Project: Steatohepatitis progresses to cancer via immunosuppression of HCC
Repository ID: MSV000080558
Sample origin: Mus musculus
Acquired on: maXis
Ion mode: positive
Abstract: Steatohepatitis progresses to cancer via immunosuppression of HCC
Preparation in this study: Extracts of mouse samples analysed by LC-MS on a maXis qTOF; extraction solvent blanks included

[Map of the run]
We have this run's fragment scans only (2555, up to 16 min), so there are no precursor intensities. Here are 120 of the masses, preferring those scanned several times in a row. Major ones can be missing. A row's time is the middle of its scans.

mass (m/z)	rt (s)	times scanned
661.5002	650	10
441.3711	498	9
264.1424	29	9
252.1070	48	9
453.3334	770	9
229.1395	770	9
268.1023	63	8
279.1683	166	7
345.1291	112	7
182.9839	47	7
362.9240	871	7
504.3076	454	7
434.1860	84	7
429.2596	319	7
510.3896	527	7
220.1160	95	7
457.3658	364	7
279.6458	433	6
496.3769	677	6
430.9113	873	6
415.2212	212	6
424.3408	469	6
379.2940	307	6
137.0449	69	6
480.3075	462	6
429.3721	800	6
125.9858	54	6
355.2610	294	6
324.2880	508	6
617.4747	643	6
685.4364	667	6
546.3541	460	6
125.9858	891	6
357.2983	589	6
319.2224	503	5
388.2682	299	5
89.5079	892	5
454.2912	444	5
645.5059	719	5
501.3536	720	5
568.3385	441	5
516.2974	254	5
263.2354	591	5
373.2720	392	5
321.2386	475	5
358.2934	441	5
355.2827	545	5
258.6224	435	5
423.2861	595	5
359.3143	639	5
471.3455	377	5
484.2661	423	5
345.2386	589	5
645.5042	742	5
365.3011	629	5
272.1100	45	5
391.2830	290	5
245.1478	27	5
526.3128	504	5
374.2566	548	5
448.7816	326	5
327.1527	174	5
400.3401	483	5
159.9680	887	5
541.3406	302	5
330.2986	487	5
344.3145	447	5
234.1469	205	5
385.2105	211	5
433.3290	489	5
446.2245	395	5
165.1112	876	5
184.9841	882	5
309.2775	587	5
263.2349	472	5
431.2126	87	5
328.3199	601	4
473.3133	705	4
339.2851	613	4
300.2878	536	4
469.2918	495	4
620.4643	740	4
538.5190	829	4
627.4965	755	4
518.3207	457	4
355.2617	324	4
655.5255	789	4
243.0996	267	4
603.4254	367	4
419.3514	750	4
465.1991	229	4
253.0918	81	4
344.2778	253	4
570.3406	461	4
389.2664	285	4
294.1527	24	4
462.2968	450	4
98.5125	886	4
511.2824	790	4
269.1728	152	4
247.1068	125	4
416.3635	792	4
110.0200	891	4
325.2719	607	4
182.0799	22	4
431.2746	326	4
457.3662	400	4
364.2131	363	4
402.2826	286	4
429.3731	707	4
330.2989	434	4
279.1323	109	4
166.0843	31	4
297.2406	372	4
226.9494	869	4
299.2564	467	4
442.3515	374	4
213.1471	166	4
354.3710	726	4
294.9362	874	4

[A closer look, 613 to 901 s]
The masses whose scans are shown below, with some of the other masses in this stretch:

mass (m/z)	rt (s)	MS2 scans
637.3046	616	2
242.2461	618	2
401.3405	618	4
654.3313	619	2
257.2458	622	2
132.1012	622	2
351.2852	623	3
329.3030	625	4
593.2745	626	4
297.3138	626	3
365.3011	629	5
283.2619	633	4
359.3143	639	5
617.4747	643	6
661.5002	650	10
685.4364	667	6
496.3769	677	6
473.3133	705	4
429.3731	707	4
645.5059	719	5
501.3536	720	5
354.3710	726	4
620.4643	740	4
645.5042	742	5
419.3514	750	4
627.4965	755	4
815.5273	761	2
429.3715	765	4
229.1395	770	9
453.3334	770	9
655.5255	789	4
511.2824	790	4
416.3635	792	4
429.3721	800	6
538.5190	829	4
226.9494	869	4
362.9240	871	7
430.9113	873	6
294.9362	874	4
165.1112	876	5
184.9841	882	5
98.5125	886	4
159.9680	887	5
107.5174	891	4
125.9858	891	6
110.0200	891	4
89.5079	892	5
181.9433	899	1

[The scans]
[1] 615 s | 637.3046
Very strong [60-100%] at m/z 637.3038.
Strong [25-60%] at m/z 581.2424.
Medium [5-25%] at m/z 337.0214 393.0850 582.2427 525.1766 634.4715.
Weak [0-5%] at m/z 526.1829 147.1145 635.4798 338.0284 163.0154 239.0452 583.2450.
Ion formula probably C33H51O8P2+.
Peaks: 163.0154 = C5H8O4P+; 393.0850 = C15H23O8P2+; 525.1766 = C25H35O8P2+; 581.2424 = C29H43O8P2+ (loss of C4H8); 637.3038 = C33H51O8P2+ precursor
Candidates for C33H50O8P2 [M+H]+, with the chance of each: CC(C)(C)c1ccc(OP2(=O)OCC3(CO2)COP(=O)(Oc2ccc(C(C)(C)C)cc2C(C)(C)C)OC3)c(C(C)(C)C)c1 (47%); none of these (53%)

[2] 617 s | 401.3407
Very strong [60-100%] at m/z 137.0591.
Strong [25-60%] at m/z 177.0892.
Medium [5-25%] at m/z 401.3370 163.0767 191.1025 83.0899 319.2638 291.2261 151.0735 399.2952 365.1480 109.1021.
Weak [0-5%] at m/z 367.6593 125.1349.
Likely formula C27H44O2 ([M+H]+, ion C27H45O2+).
Peaks: 137.0591 = C8H9O2+; 151.0735 = C9H11O2+; 177.0892 = C11H13O2+; 319.2638 = C21H35O2+ (loss of C6H10); 401.3370 = C27H45O2+ precursor
Candidates for C27H44O2 [M+H]+, with the chance of each: CC(=CCCC(C)CCCC1(C)CCc2cc(O)cc(C)c2O1)CCCC(C)C (15%); 2,8-dimethyl-2-(4,8,12-trimethyltridecyl)chromen-6-ol, Cc1cc(O)cc2c1OC(C)(CCCC(C)CCCC(C)CCCC(C)C)C=C2 (15%); CC(=CCCC1(C)CCc2cc(O)cc(C)c2O1)CCCC(C)CCCC(C)C (11%); CC(C)=CCCC(C)CCCC(C)CCCC1(C)CCc2cc(O)cc(C)c2O1 (5%); none of these (54%)

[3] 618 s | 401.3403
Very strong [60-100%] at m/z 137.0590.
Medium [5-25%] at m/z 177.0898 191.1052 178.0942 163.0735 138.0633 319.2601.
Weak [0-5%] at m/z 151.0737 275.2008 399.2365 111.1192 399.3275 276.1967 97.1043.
Ion formula C27H45O2+; adduct and structure open. A better scan would help confirm this.
Peaks: 137.0590 = C8H9O2+; 151.0737 = C9H11O2+; 163.0735 = C10H11O2+; 177.0898 = C11H13O2+; 191.1052 = C12H15O2+; 275.2008 = C18H27O2+; 319.2601 = C21H35O2+ (loss of C6H10)
Candidates for C27H44O2 [M+H]+, with the chance of each: CC(=CCCC(C)CCCC1(C)CCc2cc(O)cc(C)c2O1)CCCC(C)C (6%); CC(C)=CCCC(C)CCCC(C)CCCC1(C)CCc2cc(O)cc(C)c2O1 (6%); CC(=CCCC1(C)CCc2cc(O)cc(C)c2O1)CCCC(C)CCCC(C)C (3%); none of these (85%)

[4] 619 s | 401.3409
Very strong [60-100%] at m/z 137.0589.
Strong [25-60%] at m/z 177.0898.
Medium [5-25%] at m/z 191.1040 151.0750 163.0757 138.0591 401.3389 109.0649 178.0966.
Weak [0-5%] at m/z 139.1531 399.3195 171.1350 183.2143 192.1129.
Ion formula C27H45O2+; adduct and structure open. A better scan would help confirm this.
Peaks: 109.0649 = C7H9O+; 137.0589 = C8H9O2+; 151.0750 = C9H11O2+; 163.0757 = C10H11O2+; 177.0898 = C11H13O2+; 191.1040 = C12H15O2+; 401.3389 = C27H45O2+ precursor
Candidates for C27H44O2 [M+H]+, with the chance of each: CC(=CCCC(C)CCCC1(C)CCc2cc(O)cc(C)c2O1)CCCC(C)C (6%); CC(C)=CCCC(C)CCCC(C)CCCC1(C)CCc2cc(O)cc(C)c2O1 (6%); CC(=CCCC1(C)CCc2cc(O)cc(C)c2O1)CCCC(C)CCCC(C)C (3%); none of these (85%)

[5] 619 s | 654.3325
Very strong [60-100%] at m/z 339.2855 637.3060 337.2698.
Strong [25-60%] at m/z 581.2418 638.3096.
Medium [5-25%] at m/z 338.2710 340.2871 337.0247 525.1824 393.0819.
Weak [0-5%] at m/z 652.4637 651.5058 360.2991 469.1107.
Ion formula probably C33H54NO8P2+.
Peaks: 337.2698 = C21H37O3+; 339.2855 = C21H39O3+; 393.0819 = C15H23O8P2+; 469.1107 = C21H27O8P2+; 581.2418 = C29H43O8P2+ (loss of C4H11N); 637.3060 = C33H51O8P2+ (loss of NH3)
Candidates for C33H50O8P2 [M+NH4]+, with the chance of each: CC(C)(C)c1ccc(OP2(=O)OCC3(CO2)COP(=O)(Oc2ccc(C(C)(C)C)cc2C(C)(C)C)OC3)c(C(C)(C)C)c1 (27%); CC(C)(C)c1cccc(C(C)(C)C)c1OP1(=O)OCC2(CO1)COP(=O)(Oc1c(C(C)(C)C)cccc1C(C)(C)C)OC2 (in silico) (3%); none of these (70%)

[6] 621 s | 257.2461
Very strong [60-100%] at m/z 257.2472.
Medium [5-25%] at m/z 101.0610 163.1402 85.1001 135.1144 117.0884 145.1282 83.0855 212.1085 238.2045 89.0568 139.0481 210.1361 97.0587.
Likely formula C16H32O2 ([M+H]+, ion C16H33O2+).

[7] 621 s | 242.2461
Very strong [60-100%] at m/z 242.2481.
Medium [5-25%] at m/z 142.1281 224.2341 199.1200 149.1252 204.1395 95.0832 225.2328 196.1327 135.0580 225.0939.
Ion formula probably C15H32NO+.

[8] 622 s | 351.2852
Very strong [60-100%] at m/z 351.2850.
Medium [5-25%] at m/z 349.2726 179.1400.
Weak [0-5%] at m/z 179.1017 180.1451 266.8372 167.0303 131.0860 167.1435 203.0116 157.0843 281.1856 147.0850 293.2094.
Ion formula C20H40NaO3+; adduct and structure open. Another ion of the same compound would help confirm this.

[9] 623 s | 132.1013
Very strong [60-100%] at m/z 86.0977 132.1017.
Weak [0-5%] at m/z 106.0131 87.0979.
Ion formula probably C6H14NO2+. A better scan would help confirm this.

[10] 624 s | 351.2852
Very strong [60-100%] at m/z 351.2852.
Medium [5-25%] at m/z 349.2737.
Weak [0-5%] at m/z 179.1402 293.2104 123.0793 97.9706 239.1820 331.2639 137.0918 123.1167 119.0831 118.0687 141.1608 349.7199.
Ion formula C20H40NaO3+; adduct and structure open. Another ion of the same compound would help confirm this.

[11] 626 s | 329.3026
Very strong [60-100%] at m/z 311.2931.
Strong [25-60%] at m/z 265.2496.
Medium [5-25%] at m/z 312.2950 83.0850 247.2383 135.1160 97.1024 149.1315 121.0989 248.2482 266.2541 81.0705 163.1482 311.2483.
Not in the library, but it fragments like Methyl 12-hydroxyoctadecanoate (CCCCCCC(O)CCCCCCCCCCC(=O)OC) offset by +14.0157 = +CH2. Likely C20H40O3, observed as [M+H]+. Likely change: one more CH2 (methylated form or homolog). The scaffold is a hypothesis.
Peaks: 81.0705 = C6H9+; 83.0850 = C6H11+; 135.1160 = C10H15+; 149.1315 = C11H17+; 163.1482 = C12H19+; 247.2383 = C18H31+; 265.2496 = C18H33O+; 311.2931 = C20H39O2+ (loss of H2O)

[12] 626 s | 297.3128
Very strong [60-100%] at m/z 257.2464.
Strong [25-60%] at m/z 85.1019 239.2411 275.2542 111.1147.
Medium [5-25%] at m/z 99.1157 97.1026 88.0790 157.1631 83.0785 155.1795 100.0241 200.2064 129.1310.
Ion formula probably C20H41O+. A better scan would help confirm this. Much of the strong signal is not assigned to this ion.

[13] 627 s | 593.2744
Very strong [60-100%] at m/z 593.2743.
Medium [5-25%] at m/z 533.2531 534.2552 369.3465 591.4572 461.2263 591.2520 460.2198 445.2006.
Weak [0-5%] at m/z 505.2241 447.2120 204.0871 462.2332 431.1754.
Ion formula probably C35H37N4O5+. A better scan would help confirm this.
Peaks: 204.0871 = C8H14NO5+; 460.2198 = C27H30N3O4+; 461.2263 = C29H33O5+; 462.2332 = C27H32N3O4+; 505.2241 = C31H29N4O3+ (loss of C4H8O2); 533.2531 = C33H33N4O3+ (loss of C2H4O2); 593.2743 = C35H37N4O5+ precursor

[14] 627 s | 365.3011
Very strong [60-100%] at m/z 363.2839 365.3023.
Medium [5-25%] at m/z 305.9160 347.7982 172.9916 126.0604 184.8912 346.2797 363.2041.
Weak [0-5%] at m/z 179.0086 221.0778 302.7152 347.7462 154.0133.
Ion formula C21H42NaO3+; adduct and structure open. Another ion of the same compound would help confirm this.

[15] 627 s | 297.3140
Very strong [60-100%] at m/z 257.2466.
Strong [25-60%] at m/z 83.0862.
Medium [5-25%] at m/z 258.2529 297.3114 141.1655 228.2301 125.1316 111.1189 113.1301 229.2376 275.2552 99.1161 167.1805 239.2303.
Ion formula probably C20H41O+. Much of the strong signal is not assigned to this ion.

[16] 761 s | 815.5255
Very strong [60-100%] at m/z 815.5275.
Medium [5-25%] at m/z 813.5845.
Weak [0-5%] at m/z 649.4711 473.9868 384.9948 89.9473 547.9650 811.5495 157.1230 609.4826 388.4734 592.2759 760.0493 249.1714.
Ion formula probably C46H81KO7P+. Another ion of the same compound would help confirm this.

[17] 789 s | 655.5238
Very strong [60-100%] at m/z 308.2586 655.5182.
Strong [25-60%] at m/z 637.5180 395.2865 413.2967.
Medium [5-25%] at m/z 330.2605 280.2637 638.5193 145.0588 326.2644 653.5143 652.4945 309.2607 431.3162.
Likely formula C37H70N2O7 ([M+H]+, ion C37H71N2O7+).
Peaks: 145.0588 = C5H9N2O3+; 280.2637 = C18H34NO+; 308.2586 = C19H34NO2+; 326.2644 = C19H36NO3+; 330.2605 = C18H36NO4+; 395.2865 = C22H39N2O4+; 413.2967 = C22H41N2O5+; 655.5182 = C37H71N2O7+ precursor
Candidates for C37H70N2O7 [M+H]+, with the chance of each: CC(C)CCCCCCCCCCCC(=O)OC(CCCCCCCCCCCC(C)C)CC(=O)NCC(=O)NC(CO)C(=O)O (44%); NAGlySer 15:0/17:0, CCCCCCCCCCCCCCC(=O)OC(CCCCCCCC)CCCCCCCC(=O)NCC(=O)NC(CO)C(=O)O (11%); CCCC(C)CCCCCCCCCC(CC(=O)NCC(=O)NC(CO)C(=O)O)OC(=O)CCCCCCCCCCCC(C)C (5%); none of these (40%)

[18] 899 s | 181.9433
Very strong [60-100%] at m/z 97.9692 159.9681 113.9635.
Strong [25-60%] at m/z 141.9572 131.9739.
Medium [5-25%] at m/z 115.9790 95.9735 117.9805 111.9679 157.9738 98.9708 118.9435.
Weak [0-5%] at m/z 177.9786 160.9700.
Likely inorganic or metal-containing ion.

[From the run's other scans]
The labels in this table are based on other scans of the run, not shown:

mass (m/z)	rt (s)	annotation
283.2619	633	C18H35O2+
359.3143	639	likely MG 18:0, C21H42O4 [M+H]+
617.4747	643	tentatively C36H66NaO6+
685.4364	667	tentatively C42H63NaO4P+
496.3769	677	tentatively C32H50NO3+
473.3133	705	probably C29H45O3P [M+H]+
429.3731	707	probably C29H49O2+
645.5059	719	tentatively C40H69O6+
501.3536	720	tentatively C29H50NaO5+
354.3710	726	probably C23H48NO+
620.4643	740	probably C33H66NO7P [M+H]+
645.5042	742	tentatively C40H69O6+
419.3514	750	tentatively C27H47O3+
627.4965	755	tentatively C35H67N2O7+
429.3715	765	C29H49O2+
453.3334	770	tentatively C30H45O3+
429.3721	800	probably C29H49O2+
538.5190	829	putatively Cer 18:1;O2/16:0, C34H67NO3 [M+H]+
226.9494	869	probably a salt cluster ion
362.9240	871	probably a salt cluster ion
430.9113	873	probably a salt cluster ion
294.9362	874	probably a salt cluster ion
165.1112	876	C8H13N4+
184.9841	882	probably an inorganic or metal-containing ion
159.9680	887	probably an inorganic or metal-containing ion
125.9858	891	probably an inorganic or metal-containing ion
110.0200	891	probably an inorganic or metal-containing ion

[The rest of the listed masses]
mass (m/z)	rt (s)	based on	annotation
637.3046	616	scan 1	tentatively C33H51O8P2+
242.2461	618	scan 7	tentatively C15H32NO+
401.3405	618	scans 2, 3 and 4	probably C27H44O2 [M+H]+
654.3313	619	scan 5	tentatively C33H54NO8P2+
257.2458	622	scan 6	probably C16H32O2 [M+H]+
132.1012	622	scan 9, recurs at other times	tentatively C6H14NO2+ (perhaps background, or a peak's tail)
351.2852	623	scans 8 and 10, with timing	probably [M+Na]+ of the molecule that gives 329.3030 (C20H40O3)
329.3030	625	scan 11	probably C20H40O3 [M+H]+
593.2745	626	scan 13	tentatively C35H37N4O5+
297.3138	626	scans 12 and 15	tentatively C20H41O+ (the spectrum may be mixed)
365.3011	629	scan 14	probably C21H42NaO3+
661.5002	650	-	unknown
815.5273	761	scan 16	tentatively C46H81KO7P+
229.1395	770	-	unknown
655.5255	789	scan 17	probably C37H70N2O7 [M+H]+
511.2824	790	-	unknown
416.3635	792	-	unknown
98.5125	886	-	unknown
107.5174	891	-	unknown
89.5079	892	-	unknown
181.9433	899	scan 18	probably an inorganic or metal-containing ion

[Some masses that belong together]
- At 625 s, 2 masses probably come from one molecule, C20H40O3: 329.3030 [M+H]+ and 351.2852 [M+Na]+.